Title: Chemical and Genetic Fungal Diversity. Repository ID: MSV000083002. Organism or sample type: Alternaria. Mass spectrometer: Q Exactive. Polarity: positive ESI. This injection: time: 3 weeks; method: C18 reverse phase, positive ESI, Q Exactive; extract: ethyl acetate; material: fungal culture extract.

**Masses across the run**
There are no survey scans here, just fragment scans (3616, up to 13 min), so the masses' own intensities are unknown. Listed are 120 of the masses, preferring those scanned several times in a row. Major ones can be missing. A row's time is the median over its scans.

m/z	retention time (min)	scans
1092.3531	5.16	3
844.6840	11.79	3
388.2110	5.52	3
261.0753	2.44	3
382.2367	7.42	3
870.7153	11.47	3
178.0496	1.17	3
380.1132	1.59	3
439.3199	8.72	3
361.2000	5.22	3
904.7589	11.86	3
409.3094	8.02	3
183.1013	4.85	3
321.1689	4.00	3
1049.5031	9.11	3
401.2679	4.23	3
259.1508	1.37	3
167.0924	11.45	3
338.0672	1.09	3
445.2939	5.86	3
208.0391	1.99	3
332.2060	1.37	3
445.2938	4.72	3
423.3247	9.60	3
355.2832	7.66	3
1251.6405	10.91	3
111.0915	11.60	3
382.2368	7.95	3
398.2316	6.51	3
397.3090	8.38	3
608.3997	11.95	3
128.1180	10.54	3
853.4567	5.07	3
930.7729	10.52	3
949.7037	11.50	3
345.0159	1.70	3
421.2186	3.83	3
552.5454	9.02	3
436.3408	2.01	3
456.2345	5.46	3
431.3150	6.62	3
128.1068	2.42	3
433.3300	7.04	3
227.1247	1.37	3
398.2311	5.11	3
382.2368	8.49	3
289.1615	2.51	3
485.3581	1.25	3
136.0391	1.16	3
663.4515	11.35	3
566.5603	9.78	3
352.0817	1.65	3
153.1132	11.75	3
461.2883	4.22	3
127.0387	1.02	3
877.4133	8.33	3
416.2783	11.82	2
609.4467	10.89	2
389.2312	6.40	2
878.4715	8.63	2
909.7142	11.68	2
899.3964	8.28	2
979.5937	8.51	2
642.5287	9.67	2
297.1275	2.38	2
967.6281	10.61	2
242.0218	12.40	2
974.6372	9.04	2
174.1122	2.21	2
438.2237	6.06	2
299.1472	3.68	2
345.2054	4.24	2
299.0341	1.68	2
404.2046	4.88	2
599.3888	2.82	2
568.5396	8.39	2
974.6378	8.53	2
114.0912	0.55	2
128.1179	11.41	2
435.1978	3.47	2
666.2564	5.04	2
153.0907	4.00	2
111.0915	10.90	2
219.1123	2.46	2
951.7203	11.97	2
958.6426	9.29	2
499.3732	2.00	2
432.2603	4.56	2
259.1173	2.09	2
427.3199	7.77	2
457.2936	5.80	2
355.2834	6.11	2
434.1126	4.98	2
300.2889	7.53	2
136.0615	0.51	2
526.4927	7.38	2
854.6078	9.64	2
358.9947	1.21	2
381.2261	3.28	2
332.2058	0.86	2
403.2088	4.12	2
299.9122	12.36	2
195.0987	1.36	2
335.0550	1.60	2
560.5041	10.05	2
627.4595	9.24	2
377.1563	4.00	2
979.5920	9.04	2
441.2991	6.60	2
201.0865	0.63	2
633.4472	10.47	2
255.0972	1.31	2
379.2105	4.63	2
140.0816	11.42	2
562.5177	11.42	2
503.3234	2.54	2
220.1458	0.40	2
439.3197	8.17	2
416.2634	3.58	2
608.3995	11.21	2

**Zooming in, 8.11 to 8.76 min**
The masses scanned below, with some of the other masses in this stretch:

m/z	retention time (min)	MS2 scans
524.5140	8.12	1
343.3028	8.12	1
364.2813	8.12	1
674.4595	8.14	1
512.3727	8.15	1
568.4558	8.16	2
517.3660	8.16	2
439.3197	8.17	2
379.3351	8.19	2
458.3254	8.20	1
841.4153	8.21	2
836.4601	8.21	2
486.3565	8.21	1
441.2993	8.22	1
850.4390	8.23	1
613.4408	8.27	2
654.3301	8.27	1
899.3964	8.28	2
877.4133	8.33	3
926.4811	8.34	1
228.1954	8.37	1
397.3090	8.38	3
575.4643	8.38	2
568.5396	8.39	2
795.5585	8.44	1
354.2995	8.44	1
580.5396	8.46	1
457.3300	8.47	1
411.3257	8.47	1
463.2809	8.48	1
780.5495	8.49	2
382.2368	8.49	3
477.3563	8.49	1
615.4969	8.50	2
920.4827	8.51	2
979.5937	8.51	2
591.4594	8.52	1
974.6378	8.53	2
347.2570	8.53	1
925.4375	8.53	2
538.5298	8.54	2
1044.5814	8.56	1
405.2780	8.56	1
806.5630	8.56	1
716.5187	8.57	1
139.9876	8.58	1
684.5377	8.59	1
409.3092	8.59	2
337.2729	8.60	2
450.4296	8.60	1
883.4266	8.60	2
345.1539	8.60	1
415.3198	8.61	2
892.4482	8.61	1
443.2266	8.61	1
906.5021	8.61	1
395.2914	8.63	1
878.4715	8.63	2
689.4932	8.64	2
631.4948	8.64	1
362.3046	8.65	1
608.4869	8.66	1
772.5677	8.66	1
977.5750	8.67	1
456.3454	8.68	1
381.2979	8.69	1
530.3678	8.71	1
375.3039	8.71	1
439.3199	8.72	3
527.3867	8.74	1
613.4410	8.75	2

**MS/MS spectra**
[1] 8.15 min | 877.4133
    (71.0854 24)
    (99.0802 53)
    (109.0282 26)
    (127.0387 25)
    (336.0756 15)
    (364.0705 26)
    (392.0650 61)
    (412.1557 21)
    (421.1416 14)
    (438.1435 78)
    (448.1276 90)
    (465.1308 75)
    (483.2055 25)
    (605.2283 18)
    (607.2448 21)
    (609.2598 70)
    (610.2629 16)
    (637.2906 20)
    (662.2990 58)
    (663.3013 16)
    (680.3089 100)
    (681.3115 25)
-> Fragments with one fitting formula: 127.0387 C6H7O3+, 109.0282 C6H5O2+, 99.0802 C6H11O+, 71.0854 C5H11+. Formula: undetermined. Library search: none.

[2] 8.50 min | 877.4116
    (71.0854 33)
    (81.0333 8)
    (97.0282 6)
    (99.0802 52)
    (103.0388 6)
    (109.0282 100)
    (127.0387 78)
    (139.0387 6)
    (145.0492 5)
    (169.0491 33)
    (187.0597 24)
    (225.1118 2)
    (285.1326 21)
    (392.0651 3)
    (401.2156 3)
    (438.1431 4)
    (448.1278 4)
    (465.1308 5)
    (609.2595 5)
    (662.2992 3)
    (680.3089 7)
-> Fragments with one fitting formula: 169.0491 C8H9O4+, 139.0387 C7H7O3+, 127.0387 C6H7O3+, 109.0282 C6H5O2+, 103.0388 C4H7O3+, 99.0802 C6H11O+, 97.0282 C5H5O2+, 81.0333 C5H5O+, 71.0854 C5H11+. Formula: undetermined. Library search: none.

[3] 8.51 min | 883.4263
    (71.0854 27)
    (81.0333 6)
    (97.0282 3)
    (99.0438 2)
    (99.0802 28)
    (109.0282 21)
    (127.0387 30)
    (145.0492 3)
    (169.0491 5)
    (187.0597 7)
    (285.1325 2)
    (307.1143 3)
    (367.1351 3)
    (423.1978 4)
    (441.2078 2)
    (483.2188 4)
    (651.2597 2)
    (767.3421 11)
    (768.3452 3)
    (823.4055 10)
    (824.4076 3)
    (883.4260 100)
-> C42H68NaO18+; most likely C42H68O18 as [M+Na]+. No structure assigned.
Peaks: 883.4260 precursor; 823.4055 C40H64NaO16+; 767.3421 C36H56NaO16+; 651.2597 C30H44NaO14+; 483.2188 C22H36NaO10+; 441.2078 C20H34NaO9+; 423.1978 C20H32NaO8+; 367.1351 C16H24NaO8+; 307.1143 C14H20NaO6+; 285.1325 C14H21O6+; 187.0597 C8H11O5+; 169.0491 C8H9O4+; 145.0492 C6H9O4+; 127.0387 C6H7O3+; 109.0282 C6H5O2+; 99.0802 C6H11O+; 99.0438 C5H7O2+; 97.0282 C5H5O2+; 81.0333 C5H5O+; 71.0854 C5H11+

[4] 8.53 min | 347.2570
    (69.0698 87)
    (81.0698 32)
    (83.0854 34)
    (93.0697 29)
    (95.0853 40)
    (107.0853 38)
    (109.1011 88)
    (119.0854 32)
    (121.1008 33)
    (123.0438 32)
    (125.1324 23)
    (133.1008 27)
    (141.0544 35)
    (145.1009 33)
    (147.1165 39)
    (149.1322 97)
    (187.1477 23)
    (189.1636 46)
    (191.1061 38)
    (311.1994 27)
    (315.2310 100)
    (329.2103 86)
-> C22H35O3+; most likely C22H34O3 as [M+H]+. No structure assigned.
Peaks: 315.2310 C21H31O2+; 191.1061 C12H15O2+; 189.1636 C14H21+; 187.1477 C14H19+; 149.1322 C11H17+; 147.1165 C11H15+; 145.1009 C11H13+; 141.0544 C7H9O3+; 133.1008 C10H13+; 125.1324 C9H17+; 123.0438 C7H7O2+; 119.0854 C9H11+; 109.1011 C8H13+; 107.0853 C8H11+; 95.0853 C7H11+; 93.0697 C7H9+; 83.0854 C6H11+; 81.0698 C6H9+; 69.0698 C5H9+
Possible structures for C22H34O3 [M+H]+ (probability): Volemolide, COC12CCC3(C)C(CCC3C(C)C=CC(C)C(C)C)C1=CC(=O)O2 0.43; COC(=O)C1=CC(=O)CCC2(C)C1CCC2C(C)C=CC(C)C(C)C 0.06; Demethylincisterol A5, CC(=CC(C)C1CCC2C3=CC(=O)OC3(O)CCC21C)C(C)C(C)C 0.04; other 0.47

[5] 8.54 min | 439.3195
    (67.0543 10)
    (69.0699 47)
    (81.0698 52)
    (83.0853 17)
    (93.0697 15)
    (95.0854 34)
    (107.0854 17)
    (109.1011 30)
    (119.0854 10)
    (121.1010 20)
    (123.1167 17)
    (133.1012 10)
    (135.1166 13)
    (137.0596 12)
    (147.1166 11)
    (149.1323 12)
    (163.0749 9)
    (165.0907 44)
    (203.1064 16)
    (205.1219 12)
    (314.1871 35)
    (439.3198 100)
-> The ion is C29H43O3+.
Peaks: 439.3198 precursor; 314.1871 C20H26O3+•; 205.1219 C13H17O2+; 203.1064 C13H15O2+; 165.0907 C10H13O2+; 163.0749 C10H11O2+; 149.1323 C11H17+; 147.1166 C11H15+; 137.0596 C8H9O2+; 135.1166 C10H15+; 133.1012 C10H13+; 123.1167 C9H15+; 119.0854 C9H11+; 109.1011 C8H13+; 107.0854 C8H11+; 95.0854 C7H11+; 93.0697 C7H9+; 83.0853 C6H11+; 81.0698 C6H9+; 69.0699 C5H9+; 67.0543 C5H7+

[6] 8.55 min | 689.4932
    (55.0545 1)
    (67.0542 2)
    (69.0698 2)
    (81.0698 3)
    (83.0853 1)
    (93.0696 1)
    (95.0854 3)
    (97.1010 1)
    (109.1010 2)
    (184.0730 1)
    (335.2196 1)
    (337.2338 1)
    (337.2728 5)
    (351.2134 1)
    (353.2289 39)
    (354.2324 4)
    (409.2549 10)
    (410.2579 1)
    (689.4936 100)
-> Ion formula probably C39H70NaO8+. This ion alone may not settle the call.
Peaks: 689.4936 precursor; 409.2549 C21H38NaO6+; 353.2289 C18H34NaO5+; 337.2728 C21H37O3+; 109.1010 C8H13+; 95.0854 C7H11+; 81.0698 C6H9+; 69.0698 C5H9+; 67.0542 C5H7+

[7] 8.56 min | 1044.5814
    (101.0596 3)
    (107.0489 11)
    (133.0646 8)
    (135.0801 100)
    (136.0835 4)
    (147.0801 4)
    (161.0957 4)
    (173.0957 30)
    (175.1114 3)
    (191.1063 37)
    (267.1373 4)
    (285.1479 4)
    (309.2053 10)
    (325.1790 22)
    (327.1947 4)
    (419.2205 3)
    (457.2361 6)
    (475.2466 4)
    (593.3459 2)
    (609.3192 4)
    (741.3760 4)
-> C63H82NO12+; most likely C63H78O12 as [M+NH4]+. No structure assigned.
Peaks: 609.3192 C39H45O6+; 457.2361 C30H33O4+; 325.1790 C21H25O3+; 309.2053 C18H29O4+; 191.1063 C12H15O2+; 173.0957 C12H13O+; 135.0801 C9H11O+; 133.0646 C9H9O+; 107.0489 C7H7O+

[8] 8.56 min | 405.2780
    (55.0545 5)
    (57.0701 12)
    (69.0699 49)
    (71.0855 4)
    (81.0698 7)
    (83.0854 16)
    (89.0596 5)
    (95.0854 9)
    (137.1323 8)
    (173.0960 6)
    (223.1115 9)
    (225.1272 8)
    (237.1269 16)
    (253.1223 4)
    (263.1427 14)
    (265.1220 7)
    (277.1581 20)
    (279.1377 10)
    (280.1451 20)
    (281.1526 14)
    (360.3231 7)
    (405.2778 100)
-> Ion formula probably C28H37O2+.
Peaks: 405.2778 precursor; 281.1526 C19H21O2+; 280.1451 C19H20O2+•; 279.1377 C19H19O2+; 277.1581 C20H21O+; 265.1220 C18H17O2+; 263.1427 C19H19O+; 253.1223 C17H17O2+; 237.1269 C17H17O+; 225.1272 C16H17O+; 223.1115 C16H15O+; 173.0960 C12H13O+; 137.1323 C10H17+; 95.0854 C7H11+; 83.0854 C6H11+; 81.0698 C6H9+; 71.0855 C5H11+; 69.0699 C5H9+; 57.0701 C4H9+; 55.0545 C4H7+

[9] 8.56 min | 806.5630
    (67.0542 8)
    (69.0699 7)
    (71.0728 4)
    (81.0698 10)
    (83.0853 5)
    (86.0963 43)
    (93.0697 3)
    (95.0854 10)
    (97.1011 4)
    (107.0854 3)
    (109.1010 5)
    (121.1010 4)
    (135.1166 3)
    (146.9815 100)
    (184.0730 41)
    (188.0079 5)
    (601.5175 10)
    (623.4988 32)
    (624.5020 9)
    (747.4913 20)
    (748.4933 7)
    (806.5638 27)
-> C44H82NNaO8P+; most likely C44H82NO8P as [M+Na]+. No structure assigned.
Peaks: 806.5638 precursor; 747.4913 C41H73NaO8P+; 188.0079 C4H8NNaO4P+; 146.9815 C2H5NaO4P+; 109.1010 C8H13+; 95.0854 C7H11+; 86.0963 C5H12N+; 83.0853 C6H11+; 81.0698 C6H9+; 69.0699 C5H9+; 67.0542 C5H7+

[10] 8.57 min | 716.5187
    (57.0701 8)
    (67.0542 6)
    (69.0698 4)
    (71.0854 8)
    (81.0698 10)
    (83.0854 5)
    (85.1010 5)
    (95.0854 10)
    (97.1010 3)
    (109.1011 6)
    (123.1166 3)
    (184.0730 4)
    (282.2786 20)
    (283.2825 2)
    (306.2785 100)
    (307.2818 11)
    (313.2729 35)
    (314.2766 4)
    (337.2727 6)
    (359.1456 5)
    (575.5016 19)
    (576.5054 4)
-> Lipid PE 34:2 (C39H74NO8P, [M+H]+); chains and positions are not fixed.
Peaks: 575.5016 C37H67O4+; 337.2727 C21H37O3+; 313.2729 C19H37O3+; 306.2785 C20H36NO+; 282.2786 C18H36NO+; 184.0730 C5H15NO4P+; 109.1011 C8H13+; 95.0854 C7H11+; 85.1010 C6H13+; 83.0854 C6H11+; 81.0698 C6H9+; 71.0854 C5H11+; 69.0698 C5H9+; 67.0542 C5H7+; 57.0701 C4H9+

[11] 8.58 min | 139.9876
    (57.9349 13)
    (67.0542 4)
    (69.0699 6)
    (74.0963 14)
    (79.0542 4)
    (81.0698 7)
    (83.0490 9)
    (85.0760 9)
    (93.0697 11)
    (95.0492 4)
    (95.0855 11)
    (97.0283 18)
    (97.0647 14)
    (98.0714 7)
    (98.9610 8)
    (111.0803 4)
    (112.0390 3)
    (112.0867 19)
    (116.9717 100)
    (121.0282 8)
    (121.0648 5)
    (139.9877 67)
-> Formula: undetermined. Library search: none.

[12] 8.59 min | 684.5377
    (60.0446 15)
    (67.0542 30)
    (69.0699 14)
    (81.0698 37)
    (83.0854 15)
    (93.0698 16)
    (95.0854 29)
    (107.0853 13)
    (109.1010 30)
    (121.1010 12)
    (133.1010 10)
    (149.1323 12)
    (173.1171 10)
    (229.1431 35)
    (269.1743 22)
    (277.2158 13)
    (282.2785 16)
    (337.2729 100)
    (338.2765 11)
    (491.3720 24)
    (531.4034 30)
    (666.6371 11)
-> Ion formula probably C39H74NO8+. A better scan would help confirm this.
Peaks: 337.2729 C21H37O3+; 282.2785 C18H36NO+; 277.2158 C18H29O2+; 269.1743 C15H25O4+; 229.1431 C12H21O4+; 173.1171 C9H17O3+; 149.1323 C11H17+; 133.1010 C10H13+; 109.1010 C8H13+; 107.0853 C8H11+; 95.0854 C7H11+; 93.0698 C7H9+; 83.0854 C6H11+; 81.0698 C6H9+; 69.0699 C5H9+; 67.0542 C5H7+; 60.0446 C2H6NO+

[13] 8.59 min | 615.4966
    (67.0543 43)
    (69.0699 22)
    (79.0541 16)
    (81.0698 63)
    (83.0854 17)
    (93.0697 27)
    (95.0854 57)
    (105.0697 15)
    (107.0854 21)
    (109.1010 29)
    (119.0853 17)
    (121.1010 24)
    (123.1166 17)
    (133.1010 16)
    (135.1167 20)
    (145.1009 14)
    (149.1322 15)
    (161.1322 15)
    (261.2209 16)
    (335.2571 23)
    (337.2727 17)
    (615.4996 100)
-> The ion is C39H67O5+. Likely class: Glycerolipids.
Peaks: 615.4996 precursor; 337.2727 C21H37O3+; 335.2571 C21H35O3+; 261.2209 C18H29O+; 161.1322 C12H17+; 149.1322 C11H17+; 145.1009 C11H13+; 135.1167 C10H15+; 133.1010 C10H13+; 123.1166 C9H15+; 119.0853 C9H11+; 109.1010 C8H13+; 107.0854 C8H11+; 105.0697 C8H9+; 95.0854 C7H11+; 93.0697 C7H9+; 83.0854 C6H11+; 81.0698 C6H9+; 79.0541 C6H7+; 69.0699 C5H9+; 67.0543 C5H7+

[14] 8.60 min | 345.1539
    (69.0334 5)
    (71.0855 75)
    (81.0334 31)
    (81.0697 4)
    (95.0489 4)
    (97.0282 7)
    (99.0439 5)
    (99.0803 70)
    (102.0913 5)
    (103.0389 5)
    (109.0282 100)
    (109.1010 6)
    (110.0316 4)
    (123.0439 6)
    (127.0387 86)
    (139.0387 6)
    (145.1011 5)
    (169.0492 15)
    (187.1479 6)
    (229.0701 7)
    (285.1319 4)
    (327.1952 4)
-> Ion formula probably C16H25O8+.
Peaks: 285.1319 C14H21O6+; 229.0701 C10H13O6+; 187.1479 C14H19+; 169.0492 C8H9O4+; 145.1011 C11H13+; 139.0387 C7H7O3+; 127.0387 C6H7O3+; 123.0439 C7H7O2+; 109.1010 C8H13+; 109.0282 C6H5O2+; 103.0389 C4H7O3+; 99.0803 C6H11O+; 99.0439 C5H7O2+; 97.0282 C5H5O2+; 95.0489 C6H7O+; 81.0697 C6H9+; 81.0334 C5H5O+; 71.0855 C5H11+; 69.0334 C4H5O+

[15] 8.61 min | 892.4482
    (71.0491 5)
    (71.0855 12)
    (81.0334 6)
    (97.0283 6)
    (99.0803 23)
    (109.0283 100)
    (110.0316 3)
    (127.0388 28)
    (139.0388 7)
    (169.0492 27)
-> Ion formula probably C42H70NO19+.
Peaks: 169.0492 C8H9O4+; 139.0388 C7H7O3+; 127.0388 C6H7O3+; 109.0283 C6H5O2+; 99.0803 C6H11O+; 97.0283 C5H5O2+; 81.0334 C5H5O+; 71.0855 C5H11+; 71.0491 C4H7O+

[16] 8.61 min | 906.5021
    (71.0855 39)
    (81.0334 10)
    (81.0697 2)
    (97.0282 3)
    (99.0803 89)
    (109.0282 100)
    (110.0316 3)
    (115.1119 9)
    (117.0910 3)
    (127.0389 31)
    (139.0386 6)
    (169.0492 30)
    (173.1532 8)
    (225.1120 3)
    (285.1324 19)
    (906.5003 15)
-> Ion formula probably C44H76NO18+.
Peaks: 906.5003 precursor; 285.1324 C14H21O6+; 173.1532 C10H21O2+; 169.0492 C8H9O4+; 139.0386 C7H7O3+; 127.0389 C6H7O3+; 115.1119 C7H15O+; 109.0282 C6H5O2+; 99.0803 C6H11O+; 81.0334 C5H5O+; 71.0855 C5H11+

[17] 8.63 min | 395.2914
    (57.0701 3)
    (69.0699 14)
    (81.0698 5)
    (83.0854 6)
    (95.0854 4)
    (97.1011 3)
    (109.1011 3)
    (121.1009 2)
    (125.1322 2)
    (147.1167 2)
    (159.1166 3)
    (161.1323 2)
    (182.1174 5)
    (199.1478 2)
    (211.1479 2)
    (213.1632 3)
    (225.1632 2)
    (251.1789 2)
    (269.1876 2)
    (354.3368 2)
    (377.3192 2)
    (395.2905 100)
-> Fragments with one fitting formula: 161.1323 C12H17+, 159.1166 C12H15+, 147.1167 C11H15+, 125.1322 C9H17+, 109.1011 C8H13+, 97.1011 C7H13+, 95.0854 C7H11+, 83.0854 C6H11+, 81.0698 C6H9+, 69.0699 C5H9+, 57.0701 C4H9+. Formula: undetermined. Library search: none.

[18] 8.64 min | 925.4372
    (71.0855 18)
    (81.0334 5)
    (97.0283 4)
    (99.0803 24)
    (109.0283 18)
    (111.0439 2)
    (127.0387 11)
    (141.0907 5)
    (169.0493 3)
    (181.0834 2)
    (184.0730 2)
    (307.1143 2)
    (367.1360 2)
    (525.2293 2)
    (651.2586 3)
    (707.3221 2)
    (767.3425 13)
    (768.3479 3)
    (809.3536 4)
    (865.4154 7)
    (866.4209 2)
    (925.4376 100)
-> Ion formula probably C44H70NaO19+.
Peaks: 925.4376 precursor; 865.4154 C42H66NaO17+; 809.3536 C38H58NaO17+; 767.3425 C36H56NaO16+; 707.3221 C34H52NaO14+; 525.2293 C24H38NaO11+; 367.1360 C16H24NaO8+; 307.1143 C14H20NaO6+; 181.0834 C8H14NaO3+; 169.0493 C8H9O4+; 141.0907 C8H13O2+; 127.0387 C6H7O3+; 111.0439 C6H7O2+; 109.0283 C6H5O2+; 99.0803 C6H11O+; 97.0283 C5H5O2+; 81.0334 C5H5O+; 71.0855 C5H11+

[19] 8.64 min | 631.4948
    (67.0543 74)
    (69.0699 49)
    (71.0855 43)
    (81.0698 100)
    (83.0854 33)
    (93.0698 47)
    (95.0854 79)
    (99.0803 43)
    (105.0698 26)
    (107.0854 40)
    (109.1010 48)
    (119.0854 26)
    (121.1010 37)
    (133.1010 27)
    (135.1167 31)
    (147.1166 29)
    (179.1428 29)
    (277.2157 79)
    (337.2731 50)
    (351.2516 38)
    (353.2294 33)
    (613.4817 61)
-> Ion formula probably C39H67O6+.
Peaks: 613.4817 C39H65O5+; 351.2516 C21H35O4+; 337.2731 C21H37O3+; 277.2157 C18H29O2+; 179.1428 C12H19O+; 147.1166 C11H15+; 135.1167 C10H15+; 133.1010 C10H13+; 119.0854 C9H11+; 109.1010 C8H13+; 107.0854 C8H11+; 105.0698 C8H9+; 99.0803 C6H11O+; 95.0854 C7H11+; 93.0698 C7H9+; 83.0854 C6H11+; 81.0698 C6H9+; 71.0855 C5H11+; 69.0699 C5H9+; 67.0543 C5H7+

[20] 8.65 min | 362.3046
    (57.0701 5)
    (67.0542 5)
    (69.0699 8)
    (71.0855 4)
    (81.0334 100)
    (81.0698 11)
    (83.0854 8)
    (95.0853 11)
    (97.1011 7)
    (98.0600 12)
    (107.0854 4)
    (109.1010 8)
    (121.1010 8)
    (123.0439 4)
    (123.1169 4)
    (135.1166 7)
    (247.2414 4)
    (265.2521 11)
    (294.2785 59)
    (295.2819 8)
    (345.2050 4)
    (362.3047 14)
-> The ion is C23H40NO2+.
Peaks: 362.3047 precursor; 294.2785 C19H36NO+; 265.2521 C18H33O+; 247.2414 C18H31+; 135.1166 C10H15+; 109.1010 C8H13+; 98.0600 C5H8NO+; 97.1011 C7H13+; 95.0853 C7H11+; 83.0854 C6H11+; 81.0698 C6H9+; 81.0334 C5H5O+; 69.0699 C5H9+; 67.0542 C5H7+; 57.0701 C4H9+

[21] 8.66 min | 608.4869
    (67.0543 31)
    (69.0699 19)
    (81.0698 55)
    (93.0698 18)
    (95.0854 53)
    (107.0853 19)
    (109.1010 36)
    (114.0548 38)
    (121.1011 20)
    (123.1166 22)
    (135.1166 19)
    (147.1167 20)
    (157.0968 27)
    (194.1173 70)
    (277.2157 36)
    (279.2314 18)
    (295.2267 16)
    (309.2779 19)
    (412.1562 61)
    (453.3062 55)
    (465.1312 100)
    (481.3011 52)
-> Fragments with one fitting formula: 157.0968 C7H13N2O2+, 147.1167 C11H15+, 135.1166 C10H15+, 123.1166 C9H15+, 114.0548 C5H8NO2+, 109.1010 C8H13+, 107.0853 C8H11+, 95.0854 C7H11+, 93.0698 C7H9+, 81.0698 C6H9+, 69.0699 C5H9+, 67.0543 C5H7+. Formula: undetermined. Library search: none.

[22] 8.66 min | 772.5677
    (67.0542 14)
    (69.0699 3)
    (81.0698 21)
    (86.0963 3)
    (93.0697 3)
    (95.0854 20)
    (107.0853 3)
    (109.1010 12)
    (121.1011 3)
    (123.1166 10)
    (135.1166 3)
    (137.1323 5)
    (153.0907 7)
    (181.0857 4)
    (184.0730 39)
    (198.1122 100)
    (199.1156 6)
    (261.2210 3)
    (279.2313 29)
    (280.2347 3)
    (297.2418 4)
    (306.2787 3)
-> Fragments with one fitting formula: 123.1166 C9H15+, 109.1010 C8H13+, 95.0854 C7H11+, 81.0698 C6H9+, 67.0542 C5H7+. Formula: undetermined. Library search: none.

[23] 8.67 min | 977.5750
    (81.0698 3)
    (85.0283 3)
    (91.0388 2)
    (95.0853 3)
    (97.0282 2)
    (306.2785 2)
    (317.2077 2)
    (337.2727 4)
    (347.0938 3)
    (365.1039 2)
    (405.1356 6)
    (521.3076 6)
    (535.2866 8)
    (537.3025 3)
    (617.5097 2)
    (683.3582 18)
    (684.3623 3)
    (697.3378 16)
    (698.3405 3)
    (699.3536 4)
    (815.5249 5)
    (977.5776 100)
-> Mass differences fit C6H10O5 to 815.5249. Fragments with one fitting formula: 97.0282 C5H5O2+, 95.0853 C7H11+, 91.0388 C3H7O3+, 85.0283 C4H5O2+, 81.0698 C6H9+. Formula: undetermined. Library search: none.

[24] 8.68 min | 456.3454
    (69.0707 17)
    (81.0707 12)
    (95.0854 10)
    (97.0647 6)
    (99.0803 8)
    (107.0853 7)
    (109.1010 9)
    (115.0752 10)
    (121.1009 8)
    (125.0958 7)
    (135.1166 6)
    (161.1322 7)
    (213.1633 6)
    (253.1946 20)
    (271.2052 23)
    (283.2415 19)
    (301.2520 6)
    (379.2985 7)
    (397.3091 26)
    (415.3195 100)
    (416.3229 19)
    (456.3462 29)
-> Ion formula probably C29H46NO3+.
Peaks: 456.3462 precursor; 415.3195 C27H43O3+; 397.3091 C27H41O2+; 379.2985 C27H39O+; 301.2520 C21H33O+; 283.2415 C21H31+; 271.2052 C19H27O+; 253.1946 C19H25+; 213.1633 C16H21+; 161.1322 C12H17+; 135.1166 C10H15+; 125.0958 C8H13O+; 115.0752 C6H11O2+; 109.1010 C8H13+; 107.0853 C8H11+; 99.0803 C6H11O+; 97.0647 C6H9O+; 95.0854 C7H11+; 81.0707 C6H9+; 69.0707 C5H9+

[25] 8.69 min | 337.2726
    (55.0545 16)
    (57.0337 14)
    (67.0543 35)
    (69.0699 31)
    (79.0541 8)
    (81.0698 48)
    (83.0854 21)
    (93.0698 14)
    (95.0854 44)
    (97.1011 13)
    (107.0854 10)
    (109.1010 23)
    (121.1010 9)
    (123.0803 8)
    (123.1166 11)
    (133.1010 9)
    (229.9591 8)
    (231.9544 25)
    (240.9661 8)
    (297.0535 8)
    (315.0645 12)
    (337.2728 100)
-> A weak lead: MG 18:2, C21H38O4, [M+H-H2O]+.
Peaks: 337.2728 precursor; 133.1010 C10H13+; 123.1166 C9H15+; 123.0803 C8H11O+; 109.1010 C8H13+; 107.0854 C8H11+; 97.1011 C7H13+; 95.0854 C7H11+; 93.0698 C7H9+; 83.0854 C6H11+; 81.0698 C6H9+; 79.0541 C6H7+; 69.0699 C5H9+; 67.0543 C5H7+; 57.0337 C3H5O+; 55.0545 C4H7+

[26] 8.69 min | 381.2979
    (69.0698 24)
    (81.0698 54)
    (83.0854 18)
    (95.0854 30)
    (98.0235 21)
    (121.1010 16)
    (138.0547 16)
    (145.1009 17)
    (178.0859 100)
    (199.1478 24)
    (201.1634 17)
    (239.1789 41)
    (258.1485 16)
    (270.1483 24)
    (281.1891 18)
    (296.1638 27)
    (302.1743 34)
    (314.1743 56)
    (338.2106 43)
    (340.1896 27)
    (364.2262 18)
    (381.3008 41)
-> Ion formula probably C23H41O4+. A better scan would help confirm this. Some main peaks are unassigned, so the spectrum may be mixed.

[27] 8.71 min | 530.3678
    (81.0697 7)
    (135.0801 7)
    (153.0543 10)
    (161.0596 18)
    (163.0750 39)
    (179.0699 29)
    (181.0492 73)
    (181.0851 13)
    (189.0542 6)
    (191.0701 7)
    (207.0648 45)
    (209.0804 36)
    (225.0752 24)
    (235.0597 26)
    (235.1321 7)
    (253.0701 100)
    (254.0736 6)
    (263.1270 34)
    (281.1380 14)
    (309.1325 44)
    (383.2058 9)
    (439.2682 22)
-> C28H52NO8+; most likely C28H48O8 as [M+NH4]+. No structure assigned.
Peaks: 281.1380 C15H21O5+; 263.1270 C15H19O4+; 253.0701 C12H13O6+; 235.1321 C14H19O3+; 235.0597 C12H11O5+; 225.0752 C11H13O5+; 209.0804 C11H13O4+; 207.0648 C11H11O4+; 191.0701 C11H11O3+; 189.0542 C11H9O3+; 181.0851 C10H13O3+; 181.0492 C9H9O4+; 179.0699 C10H11O3+; 163.0750 C10H11O2+; 161.0596 C10H9O2+; 153.0543 C8H9O3+; 135.0801 C9H11O+; 81.0697 C6H9+

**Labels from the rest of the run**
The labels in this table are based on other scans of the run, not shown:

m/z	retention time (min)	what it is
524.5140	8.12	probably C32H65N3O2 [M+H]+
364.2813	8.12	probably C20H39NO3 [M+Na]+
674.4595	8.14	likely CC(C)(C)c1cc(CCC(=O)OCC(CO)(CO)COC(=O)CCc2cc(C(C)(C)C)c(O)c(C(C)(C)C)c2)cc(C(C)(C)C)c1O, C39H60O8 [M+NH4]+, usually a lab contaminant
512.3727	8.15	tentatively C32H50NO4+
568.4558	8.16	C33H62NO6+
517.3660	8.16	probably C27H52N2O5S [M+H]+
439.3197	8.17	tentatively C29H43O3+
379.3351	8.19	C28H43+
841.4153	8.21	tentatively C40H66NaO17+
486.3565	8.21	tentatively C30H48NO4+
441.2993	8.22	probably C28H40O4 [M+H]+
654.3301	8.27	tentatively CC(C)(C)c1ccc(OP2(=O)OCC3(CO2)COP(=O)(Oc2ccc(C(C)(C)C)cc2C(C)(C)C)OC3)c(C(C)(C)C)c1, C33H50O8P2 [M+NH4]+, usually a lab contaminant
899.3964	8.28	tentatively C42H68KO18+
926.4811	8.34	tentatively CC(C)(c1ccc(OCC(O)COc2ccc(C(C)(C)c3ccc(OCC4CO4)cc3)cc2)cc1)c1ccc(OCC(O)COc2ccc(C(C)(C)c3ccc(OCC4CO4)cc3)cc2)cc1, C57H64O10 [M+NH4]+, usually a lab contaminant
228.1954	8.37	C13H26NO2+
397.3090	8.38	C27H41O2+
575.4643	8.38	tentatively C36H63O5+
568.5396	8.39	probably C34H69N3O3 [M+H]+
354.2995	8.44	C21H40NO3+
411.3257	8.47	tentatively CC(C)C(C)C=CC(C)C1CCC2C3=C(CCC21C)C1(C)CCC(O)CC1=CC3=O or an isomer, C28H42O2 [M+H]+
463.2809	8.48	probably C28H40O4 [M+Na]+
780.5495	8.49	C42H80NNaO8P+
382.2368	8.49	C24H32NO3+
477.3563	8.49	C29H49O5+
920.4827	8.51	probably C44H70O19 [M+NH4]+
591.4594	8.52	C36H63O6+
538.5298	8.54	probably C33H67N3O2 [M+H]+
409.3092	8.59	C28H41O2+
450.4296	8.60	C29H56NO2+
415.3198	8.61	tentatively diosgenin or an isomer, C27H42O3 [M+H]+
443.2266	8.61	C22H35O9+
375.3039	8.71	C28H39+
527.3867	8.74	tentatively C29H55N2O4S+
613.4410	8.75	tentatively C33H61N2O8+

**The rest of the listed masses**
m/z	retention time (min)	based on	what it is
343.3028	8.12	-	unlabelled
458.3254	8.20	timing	probably [M+NH4]+ of the molecule that gives 441.2993 (C28H40O4)
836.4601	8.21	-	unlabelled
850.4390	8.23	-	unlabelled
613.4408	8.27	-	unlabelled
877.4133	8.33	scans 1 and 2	unlabelled
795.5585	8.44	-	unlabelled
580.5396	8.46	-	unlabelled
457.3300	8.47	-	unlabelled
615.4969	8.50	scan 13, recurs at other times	C39H67O5+ (perhaps background, or a peak's tail)
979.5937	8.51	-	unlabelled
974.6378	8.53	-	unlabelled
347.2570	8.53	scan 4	probably C22H34O3 [M+H]+
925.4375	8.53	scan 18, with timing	probably [M+Na]+ of the molecule that gives 920.4827 (C44H70O19)
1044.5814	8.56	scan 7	probably C63H78O12 [M+NH4]+
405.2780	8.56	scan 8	tentatively C28H37O2+
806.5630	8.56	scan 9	probably C44H82NO8P [M+Na]+
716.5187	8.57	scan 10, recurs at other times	PE 34:2, C39H74NO8P [M+H]+ (perhaps background, or a peak's tail)
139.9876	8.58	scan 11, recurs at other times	unlabelled (perhaps background, or a peak's tail)
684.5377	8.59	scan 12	tentatively C39H74NO8+
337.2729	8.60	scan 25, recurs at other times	tentatively MG 18:2, C21H38O4 [M+H-H2O]+ (perhaps background, or a peak's tail)
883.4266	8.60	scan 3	probably C42H68O18 [M+Na]+
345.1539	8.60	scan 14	tentatively C16H25O8+
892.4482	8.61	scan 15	tentatively C42H70NO19+
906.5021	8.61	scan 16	tentatively C44H76NO18+
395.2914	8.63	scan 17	unlabelled
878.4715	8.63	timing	probably [M+NH4]+ of the molecule that gives 883.4266 (C42H68O18)
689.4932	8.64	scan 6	tentatively C39H70NaO8+
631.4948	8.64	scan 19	tentatively C39H67O6+
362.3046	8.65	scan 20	C23H40NO2+
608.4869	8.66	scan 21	unlabelled
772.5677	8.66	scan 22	unlabelled
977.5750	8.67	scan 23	unlabelled
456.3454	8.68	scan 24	tentatively C29H46NO3+
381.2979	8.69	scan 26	tentatively C23H41O4+ (the spectrum may be mixed)
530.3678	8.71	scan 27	probably C28H48O8 [M+NH4]+
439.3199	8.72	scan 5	C29H43O3+

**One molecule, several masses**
- At 8.22 min, 2 masses probably come from one molecule, C28H40O4: 441.2993 [M+H]+ and 458.3254 [M+NH4]+.
- At 8.51 min, 2 masses probably come from one molecule, C44H70O19: 920.4827 [M+NH4]+ and 925.4375 [M+Na]+.
- At 8.60 min, 2 masses probably come from one molecule, C42H68O18: 883.4266 [M+Na]+ and 878.4715 [M+NH4]+.